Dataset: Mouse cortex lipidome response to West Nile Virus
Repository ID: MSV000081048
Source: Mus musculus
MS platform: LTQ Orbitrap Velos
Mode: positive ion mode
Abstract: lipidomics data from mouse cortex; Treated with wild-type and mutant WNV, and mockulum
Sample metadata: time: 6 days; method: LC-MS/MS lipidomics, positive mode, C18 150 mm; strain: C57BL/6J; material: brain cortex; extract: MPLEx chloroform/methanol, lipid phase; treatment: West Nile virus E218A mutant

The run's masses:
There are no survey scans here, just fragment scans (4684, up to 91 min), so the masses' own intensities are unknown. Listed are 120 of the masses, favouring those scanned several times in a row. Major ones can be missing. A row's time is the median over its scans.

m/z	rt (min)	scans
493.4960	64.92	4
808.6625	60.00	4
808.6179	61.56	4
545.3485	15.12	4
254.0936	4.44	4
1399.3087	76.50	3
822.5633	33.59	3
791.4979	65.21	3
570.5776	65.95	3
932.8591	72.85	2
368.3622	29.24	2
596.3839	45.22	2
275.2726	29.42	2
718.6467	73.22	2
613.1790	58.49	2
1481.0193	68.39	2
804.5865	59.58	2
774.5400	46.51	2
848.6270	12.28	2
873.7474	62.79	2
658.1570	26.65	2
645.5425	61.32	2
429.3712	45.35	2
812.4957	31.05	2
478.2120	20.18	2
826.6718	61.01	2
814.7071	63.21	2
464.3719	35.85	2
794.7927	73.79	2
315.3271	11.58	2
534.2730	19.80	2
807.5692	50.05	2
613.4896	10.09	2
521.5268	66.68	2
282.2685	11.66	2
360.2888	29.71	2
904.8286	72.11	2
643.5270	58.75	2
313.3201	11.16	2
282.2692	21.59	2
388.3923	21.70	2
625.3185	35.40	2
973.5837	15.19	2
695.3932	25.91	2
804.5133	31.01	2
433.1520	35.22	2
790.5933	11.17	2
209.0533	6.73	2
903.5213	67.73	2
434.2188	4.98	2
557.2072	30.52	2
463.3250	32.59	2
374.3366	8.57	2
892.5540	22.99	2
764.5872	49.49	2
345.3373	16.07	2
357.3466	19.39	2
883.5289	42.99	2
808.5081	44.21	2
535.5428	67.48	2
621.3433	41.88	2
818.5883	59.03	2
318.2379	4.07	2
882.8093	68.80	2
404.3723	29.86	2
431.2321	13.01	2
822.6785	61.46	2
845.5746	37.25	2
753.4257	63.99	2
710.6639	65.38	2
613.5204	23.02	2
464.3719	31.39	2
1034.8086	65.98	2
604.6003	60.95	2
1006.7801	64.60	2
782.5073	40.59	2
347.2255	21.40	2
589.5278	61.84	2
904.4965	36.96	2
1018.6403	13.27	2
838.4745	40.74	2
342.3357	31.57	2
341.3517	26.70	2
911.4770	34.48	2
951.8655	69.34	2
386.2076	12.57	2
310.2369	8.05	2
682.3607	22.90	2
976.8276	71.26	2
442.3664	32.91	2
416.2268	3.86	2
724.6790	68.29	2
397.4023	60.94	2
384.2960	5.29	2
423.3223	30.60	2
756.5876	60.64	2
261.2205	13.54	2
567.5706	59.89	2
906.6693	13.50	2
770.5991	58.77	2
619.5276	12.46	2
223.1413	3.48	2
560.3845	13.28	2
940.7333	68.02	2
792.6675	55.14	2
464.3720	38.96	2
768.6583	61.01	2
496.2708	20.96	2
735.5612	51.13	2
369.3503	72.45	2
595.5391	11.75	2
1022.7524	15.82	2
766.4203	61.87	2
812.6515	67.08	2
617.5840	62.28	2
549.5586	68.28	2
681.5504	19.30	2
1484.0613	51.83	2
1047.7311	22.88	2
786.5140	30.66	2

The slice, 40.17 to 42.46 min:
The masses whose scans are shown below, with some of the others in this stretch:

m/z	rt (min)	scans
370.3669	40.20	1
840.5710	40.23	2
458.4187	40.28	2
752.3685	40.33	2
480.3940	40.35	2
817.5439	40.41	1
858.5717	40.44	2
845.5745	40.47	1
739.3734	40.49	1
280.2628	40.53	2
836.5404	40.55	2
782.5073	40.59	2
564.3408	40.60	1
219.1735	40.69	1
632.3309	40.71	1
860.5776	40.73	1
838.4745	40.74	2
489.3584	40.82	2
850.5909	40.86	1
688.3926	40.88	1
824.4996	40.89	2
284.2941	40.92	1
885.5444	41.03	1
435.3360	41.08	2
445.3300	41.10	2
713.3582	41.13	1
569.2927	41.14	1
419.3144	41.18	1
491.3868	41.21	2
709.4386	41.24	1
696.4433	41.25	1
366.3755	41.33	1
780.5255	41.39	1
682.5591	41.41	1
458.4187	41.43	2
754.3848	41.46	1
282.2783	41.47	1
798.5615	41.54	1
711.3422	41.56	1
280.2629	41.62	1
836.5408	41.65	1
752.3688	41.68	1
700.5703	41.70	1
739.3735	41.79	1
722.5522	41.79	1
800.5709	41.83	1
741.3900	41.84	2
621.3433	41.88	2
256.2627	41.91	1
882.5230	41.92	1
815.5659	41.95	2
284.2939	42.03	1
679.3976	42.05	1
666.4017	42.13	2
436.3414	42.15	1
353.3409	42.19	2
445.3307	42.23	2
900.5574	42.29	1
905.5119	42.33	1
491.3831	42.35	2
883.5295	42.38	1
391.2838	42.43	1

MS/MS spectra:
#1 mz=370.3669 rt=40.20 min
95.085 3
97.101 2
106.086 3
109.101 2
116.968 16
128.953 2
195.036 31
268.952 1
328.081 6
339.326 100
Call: Ion formula probably C23H48NO2+.
Peaks: 339.326 = C22H43O2+ (loss of CH5N)

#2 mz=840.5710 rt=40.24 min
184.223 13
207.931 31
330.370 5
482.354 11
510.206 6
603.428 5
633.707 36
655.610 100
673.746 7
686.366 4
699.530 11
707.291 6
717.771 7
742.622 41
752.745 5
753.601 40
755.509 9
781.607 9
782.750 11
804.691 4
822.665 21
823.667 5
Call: Ion formula probably C46H83NO10P+.

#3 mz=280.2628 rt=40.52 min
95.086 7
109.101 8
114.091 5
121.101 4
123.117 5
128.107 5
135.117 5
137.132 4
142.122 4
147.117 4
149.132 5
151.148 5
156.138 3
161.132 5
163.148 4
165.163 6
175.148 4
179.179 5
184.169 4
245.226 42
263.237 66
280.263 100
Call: Ion formula C18H34NO+; adduct and structure open. Class: Fatty Acyls.
Peaks: 95.086 = C7H11+; 109.101 = C8H13+; 114.091 = C6H12NO+; 121.101 = C9H13+; 123.117 = C9H15+; 128.107 = C7H14NO+; 135.117 = C10H15+; 137.132 = C10H17+; 142.122 = C8H16NO+; 147.117 = C11H15+; 149.132 = C11H17+; 151.148 = C11H19+; 156.138 = C9H18NO+; 163.148 = C12H19+; 165.163 = C12H21+; 179.179 = C13H23+; 184.169 = C11H22NO+ (loss of C7H12); 245.226 = C18H29+ (loss of H2O + NH3); 263.237 = C18H31O+ (loss of NH3); 280.263 = precursor

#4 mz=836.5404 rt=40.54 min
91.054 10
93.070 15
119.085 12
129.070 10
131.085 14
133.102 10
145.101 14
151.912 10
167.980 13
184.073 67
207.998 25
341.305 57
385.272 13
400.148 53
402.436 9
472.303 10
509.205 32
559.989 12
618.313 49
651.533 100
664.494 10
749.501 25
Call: phosphatidylserine; PS 40:6; C46H78NO10P; [M+H]+.
Peaks: 91.054 = C7H7+; 93.070 = C7H9+; 119.085 = C9H11+; 129.070 = C10H9+; 131.085 = C10H11+; 145.101 = C11H13+; 341.305 = C21H41O3+; 472.303 = C21H47NO8P+

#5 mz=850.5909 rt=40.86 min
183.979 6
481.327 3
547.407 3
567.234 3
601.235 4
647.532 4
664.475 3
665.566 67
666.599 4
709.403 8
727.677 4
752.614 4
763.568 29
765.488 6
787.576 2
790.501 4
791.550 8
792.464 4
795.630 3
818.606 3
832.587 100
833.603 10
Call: Likely the lipid PC 40:6;O (C48H84NO9P, [M+H]+). A better scan would help confirm this.
Peaks: 832.587 = C48H83NO8P+ (loss of H2O)

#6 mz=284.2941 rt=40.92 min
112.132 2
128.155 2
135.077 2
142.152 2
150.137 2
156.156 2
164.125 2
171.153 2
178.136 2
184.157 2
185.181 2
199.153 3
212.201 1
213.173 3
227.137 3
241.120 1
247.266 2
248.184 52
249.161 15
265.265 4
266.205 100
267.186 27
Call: Ion formula probably C18H38NO+. Some main peaks are unassigned, so the spectrum may be mixed.

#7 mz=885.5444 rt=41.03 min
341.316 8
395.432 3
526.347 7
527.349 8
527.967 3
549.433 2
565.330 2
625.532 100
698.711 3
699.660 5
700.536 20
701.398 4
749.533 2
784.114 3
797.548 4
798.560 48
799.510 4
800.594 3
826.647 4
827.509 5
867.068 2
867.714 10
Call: C47H82O13P+; most likely C47H81O13P as [M+H]+. No structure assigned. A better scan would help confirm this.
Peaks: 527.349 = C29H52O6P+; 799.510 = C43H76O11P+ (loss of C4H6O2); 827.509 = C44H76O12P+ (loss of C3H6O)

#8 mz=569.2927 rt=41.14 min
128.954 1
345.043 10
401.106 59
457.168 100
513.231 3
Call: Candidate ion formulas, none certain: C27H46NaO11+, score 0.18. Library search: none.

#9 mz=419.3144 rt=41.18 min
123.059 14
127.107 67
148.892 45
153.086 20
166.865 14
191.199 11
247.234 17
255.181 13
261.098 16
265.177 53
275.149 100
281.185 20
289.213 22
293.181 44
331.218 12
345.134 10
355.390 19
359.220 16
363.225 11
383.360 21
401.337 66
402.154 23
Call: Ion formula probably C26H43O4+. Some main peaks are unassigned, so the spectrum may be mixed.

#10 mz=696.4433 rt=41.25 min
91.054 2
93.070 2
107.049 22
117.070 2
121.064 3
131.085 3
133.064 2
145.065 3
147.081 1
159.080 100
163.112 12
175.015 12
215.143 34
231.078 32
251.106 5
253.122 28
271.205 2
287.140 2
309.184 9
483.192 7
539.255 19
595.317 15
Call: By mass alone: 163.112 C11H15O+, 107.049 C7H7O+. Formula: undetermined. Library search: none.

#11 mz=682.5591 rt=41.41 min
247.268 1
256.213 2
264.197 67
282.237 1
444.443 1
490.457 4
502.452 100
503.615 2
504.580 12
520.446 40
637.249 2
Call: Likely the lipid HexCer 34:1;O2 (C40H77NO8, [M+H-H2O]+). A better scan would help confirm this.
Peaks: 264.197 = C16H26NO2+; 502.452 = C37H58+•

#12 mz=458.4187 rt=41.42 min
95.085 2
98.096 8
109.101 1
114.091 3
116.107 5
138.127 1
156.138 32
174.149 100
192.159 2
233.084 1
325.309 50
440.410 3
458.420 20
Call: C27H56NO4+; most likely C27H55NO4 as [M+H]+. No structure assigned.
Peaks: 98.096 = C6H12N+; 116.107 = C6H14NO+; 156.138 = C9H18NO+; 174.149 = C9H20NO2+; 325.309 = C21H41O2+; 458.420 = precursor
Ranked candidates for C27H55NO4 [M+H]+: CCCCCCCCCCCCCCCCCC(=O)OC(C)CN(CC(C)O)CC(C)O (in silico) 10%; other 90%

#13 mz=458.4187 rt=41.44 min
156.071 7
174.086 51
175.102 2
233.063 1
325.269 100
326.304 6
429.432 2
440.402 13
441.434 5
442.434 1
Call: Ion formula C27H56NO4+; adduct and structure open. A better scan would help confirm this. Some main peaks are unassigned, so the spectrum may be mixed.

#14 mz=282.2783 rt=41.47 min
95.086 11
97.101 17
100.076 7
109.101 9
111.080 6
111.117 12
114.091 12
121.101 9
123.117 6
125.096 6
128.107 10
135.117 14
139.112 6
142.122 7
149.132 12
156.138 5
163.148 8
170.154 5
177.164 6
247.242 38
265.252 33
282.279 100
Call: Tentatively the lipid FA 18:1 amide (C18H35NO, [M+H]+).
Peaks: 95.086 = C7H11+; 97.101 = C7H13+; 100.076 = C5H10NO+; 109.101 = C8H13+; 111.080 = C7H11O+; 111.117 = C8H15+; 114.091 = C6H12NO+; 121.101 = C9H13+; 123.117 = C9H15+; 125.096 = C8H13O+; 128.107 = C7H14NO+; 135.117 = C10H15+; 139.112 = C9H15O+; 142.122 = C8H16NO+; 149.132 = C11H17+; 156.138 = C9H18NO+; 170.154 = C10H20NO+; 247.242 = C18H31+ (loss of H2O + NH3); 265.252 = C18H33O+ (loss of NH3); 282.279 = precursor

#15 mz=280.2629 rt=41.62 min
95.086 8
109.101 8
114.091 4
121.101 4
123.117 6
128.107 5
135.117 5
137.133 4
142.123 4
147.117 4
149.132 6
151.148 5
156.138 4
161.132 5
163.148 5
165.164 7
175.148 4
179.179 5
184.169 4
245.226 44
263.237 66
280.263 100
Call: Ion formula C18H34NO+; adduct and structure open.
Peaks: 95.086 = C7H11+; 109.101 = C8H13+; 114.091 = C6H12NO+; 121.101 = C9H13+; 123.117 = C9H15+; 128.107 = C7H14NO+; 135.117 = C10H15+; 137.133 = C10H17+; 142.123 = C8H16NO+; 147.117 = C11H15+; 149.132 = C11H17+; 151.148 = C11H19+; 156.138 = C9H18NO+; 163.148 = C12H19+; 165.164 = C12H21+; 179.179 = C13H23+; 184.169 = C11H22NO+ (loss of C7H12); 245.226 = C18H29+ (loss of H2O + NH3); 263.237 = C18H31O+ (loss of NH3); 280.263 = precursor

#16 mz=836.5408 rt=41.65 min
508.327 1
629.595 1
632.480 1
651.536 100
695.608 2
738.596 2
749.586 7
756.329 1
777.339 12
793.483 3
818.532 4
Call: PS 40:6, C46H78NO10P, [M+H]+; phosphatidylserine by its class-specific fragments.
Peaks: 651.536 = C43H71O4+; 818.532 = C46H77NO9P+ (loss of H2O)

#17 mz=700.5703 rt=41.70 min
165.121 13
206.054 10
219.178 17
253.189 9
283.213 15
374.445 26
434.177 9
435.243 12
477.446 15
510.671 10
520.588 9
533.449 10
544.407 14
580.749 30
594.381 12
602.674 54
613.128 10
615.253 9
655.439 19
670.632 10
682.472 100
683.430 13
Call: Ion formula C40H78NO8+; adduct and structure open. A better scan would help confirm this. Some main peaks are unassigned, so the spectrum may be mixed.

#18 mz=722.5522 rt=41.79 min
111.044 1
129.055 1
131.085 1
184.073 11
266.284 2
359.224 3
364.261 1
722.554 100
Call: By mass alone: 131.085 C10H11+, 111.044 C6H7O2+. Formula: undetermined. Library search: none.

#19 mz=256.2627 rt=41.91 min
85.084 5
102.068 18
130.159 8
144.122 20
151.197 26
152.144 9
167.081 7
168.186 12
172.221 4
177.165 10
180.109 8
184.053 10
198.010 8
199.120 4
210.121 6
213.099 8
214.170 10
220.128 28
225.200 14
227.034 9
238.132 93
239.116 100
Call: By mass alone: 130.159 C8H20N+. Formula: undetermined. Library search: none.

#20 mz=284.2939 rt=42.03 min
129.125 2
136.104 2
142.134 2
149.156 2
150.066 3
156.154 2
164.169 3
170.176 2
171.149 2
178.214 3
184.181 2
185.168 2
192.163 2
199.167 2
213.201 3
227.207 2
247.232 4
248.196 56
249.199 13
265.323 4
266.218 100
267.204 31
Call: Ion formula probably C18H38NO+. A better scan would help confirm this. Some main peaks are unassigned, so the spectrum may be mixed.

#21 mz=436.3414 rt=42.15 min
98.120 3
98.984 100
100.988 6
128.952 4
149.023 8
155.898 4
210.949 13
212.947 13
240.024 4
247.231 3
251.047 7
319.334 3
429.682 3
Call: Ion formula probably C26H46NO4+. Some main peaks are unassigned, so the spectrum may be mixed.

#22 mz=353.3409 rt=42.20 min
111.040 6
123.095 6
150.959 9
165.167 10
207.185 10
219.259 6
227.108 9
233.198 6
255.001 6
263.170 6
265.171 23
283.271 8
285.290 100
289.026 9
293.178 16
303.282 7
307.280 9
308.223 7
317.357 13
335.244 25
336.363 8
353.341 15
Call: Ion formula C23H45O2+; adduct and structure open. A better scan would help confirm this. Some main peaks are unassigned, so the spectrum may be mixed.

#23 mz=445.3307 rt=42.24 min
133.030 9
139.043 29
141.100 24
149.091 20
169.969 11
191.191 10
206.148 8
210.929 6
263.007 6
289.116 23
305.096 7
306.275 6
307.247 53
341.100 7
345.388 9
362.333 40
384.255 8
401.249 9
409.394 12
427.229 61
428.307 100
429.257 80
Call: Likely siloxane background ion. A better scan would help confirm this.

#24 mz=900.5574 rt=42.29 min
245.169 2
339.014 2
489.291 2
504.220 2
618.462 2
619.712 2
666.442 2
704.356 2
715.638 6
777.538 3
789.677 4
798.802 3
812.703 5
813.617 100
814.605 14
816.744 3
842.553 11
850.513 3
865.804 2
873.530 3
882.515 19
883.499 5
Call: Ion formula C47H83NO13P+; adduct and structure open. Another ion of the same compound would help confirm this. Some main peaks are unassigned, so the spectrum may be mixed.

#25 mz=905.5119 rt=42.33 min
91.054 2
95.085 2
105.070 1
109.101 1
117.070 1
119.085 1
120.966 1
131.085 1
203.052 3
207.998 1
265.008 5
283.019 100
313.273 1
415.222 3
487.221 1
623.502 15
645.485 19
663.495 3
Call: [M+Na]+ of PI 38:6, C47H79O13P.
Peaks: 265.008 = C6H11NaO8P+; 283.019 = C6H13NaO9P+

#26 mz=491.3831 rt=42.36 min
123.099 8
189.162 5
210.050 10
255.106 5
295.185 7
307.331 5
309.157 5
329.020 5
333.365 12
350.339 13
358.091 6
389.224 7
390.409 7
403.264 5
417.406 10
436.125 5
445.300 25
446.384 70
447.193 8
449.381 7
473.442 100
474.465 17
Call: Ion formula probably C29H51N2O4+. A better scan would help confirm this.

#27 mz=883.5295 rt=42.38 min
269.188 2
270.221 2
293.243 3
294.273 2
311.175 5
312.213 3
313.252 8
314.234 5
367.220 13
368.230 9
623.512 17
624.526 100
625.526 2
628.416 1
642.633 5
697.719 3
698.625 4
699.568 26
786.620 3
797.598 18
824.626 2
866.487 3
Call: Elutes with scan 25, and together they fit one molecule, C47H79O13P, as [M+Na]+ there and [M+H]+ here. Likely the lipid PI 38:6 (C47H79O13P, [M+H]+). A better scan would help confirm this.
Peaks: 313.252 = C22H33O+; 623.512 = C34H71O9+

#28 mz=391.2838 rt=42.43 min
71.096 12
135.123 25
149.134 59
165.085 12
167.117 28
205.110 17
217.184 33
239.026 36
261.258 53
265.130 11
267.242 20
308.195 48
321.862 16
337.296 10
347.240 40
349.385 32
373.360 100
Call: Ion formula probably C24H39O4+. A better scan would help confirm this.

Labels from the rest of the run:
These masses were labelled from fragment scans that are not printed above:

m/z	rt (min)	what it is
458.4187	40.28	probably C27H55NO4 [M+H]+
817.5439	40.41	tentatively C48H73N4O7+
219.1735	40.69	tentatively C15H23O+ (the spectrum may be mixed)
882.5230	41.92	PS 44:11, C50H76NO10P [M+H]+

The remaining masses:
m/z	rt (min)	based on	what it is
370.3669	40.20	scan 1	tentatively C23H48NO2+
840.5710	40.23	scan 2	tentatively C46H83NO10P+
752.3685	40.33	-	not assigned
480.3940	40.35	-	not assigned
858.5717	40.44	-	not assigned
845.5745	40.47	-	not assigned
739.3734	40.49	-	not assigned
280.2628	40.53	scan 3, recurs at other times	C18H34NO+ (perhaps background, or a peak's tail)
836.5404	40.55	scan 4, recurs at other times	PS 40:6, C46H78NO10P [M+H]+ (perhaps background, or a peak's tail)
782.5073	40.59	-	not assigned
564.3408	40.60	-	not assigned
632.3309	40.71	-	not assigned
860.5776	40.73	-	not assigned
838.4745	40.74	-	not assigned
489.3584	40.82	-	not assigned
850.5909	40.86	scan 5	likely PC 40:6;O, C48H84NO9P [M+H]+
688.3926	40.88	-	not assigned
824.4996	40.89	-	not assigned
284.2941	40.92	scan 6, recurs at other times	tentatively C18H38NO+ (the spectrum may be mixed) (perhaps background, or a peak's tail)
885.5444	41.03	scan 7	probably C47H81O13P [M+H]+
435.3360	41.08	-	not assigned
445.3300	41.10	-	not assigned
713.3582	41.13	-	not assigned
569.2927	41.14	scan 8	not assigned
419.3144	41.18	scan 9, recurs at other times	tentatively C26H43O4+ (the spectrum may be mixed) (perhaps background, or a peak's tail)
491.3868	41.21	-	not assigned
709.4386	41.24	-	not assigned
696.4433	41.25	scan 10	not assigned
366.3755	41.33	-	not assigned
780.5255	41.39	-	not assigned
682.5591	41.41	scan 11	likely HexCer 34:1;O2, C40H77NO8 [M+H-H2O]+
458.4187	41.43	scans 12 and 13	probably C27H55NO4 [M+H]+
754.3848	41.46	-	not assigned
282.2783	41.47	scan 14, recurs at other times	tentatively FA 18:1 amide, C18H35NO [M+H]+, usually a lab contaminant (perhaps background, or a peak's tail)
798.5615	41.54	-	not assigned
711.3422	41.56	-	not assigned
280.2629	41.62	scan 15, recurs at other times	C18H34NO+ (perhaps background, or a peak's tail)
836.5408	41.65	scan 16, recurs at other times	PS 40:6, C46H78NO10P [M+H]+ (perhaps background, or a peak's tail)
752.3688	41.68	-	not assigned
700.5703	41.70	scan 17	probably C40H78NO8+ (the spectrum may be mixed)
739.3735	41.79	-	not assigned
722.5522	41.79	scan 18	not assigned
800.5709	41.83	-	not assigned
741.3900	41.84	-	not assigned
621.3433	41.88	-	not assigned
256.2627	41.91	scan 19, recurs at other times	not assigned (perhaps background, or a peak's tail)
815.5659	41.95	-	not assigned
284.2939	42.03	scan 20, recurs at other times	tentatively C18H38NO+ (the spectrum may be mixed) (perhaps background, or a peak's tail)
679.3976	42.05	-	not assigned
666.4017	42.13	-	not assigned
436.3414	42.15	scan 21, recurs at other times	tentatively C26H46NO4+ (the spectrum may be mixed) (perhaps background, or a peak's tail)
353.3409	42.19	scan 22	probably C23H45O2+ (the spectrum may be mixed)
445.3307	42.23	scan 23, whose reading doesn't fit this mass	not assigned
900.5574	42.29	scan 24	probably C47H83NO13P+ (the spectrum may be mixed)
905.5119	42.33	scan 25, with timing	probably [M+Na]+ of the molecule that gives 883.5295 (likely PI 38:6)
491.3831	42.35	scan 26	tentatively C29H51N2O4+
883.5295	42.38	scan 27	likely PI 38:6, C47H79O13P [M+H]+
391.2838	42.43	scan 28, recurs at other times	tentatively C24H39O4+ (perhaps background, or a peak's tail)

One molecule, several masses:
- At 42.38 min, 2 masses probably come from one molecule, likely PI 38:6 (C47H79O13P): 883.5295 [M+H]+ and 905.5119 [M+Na]+.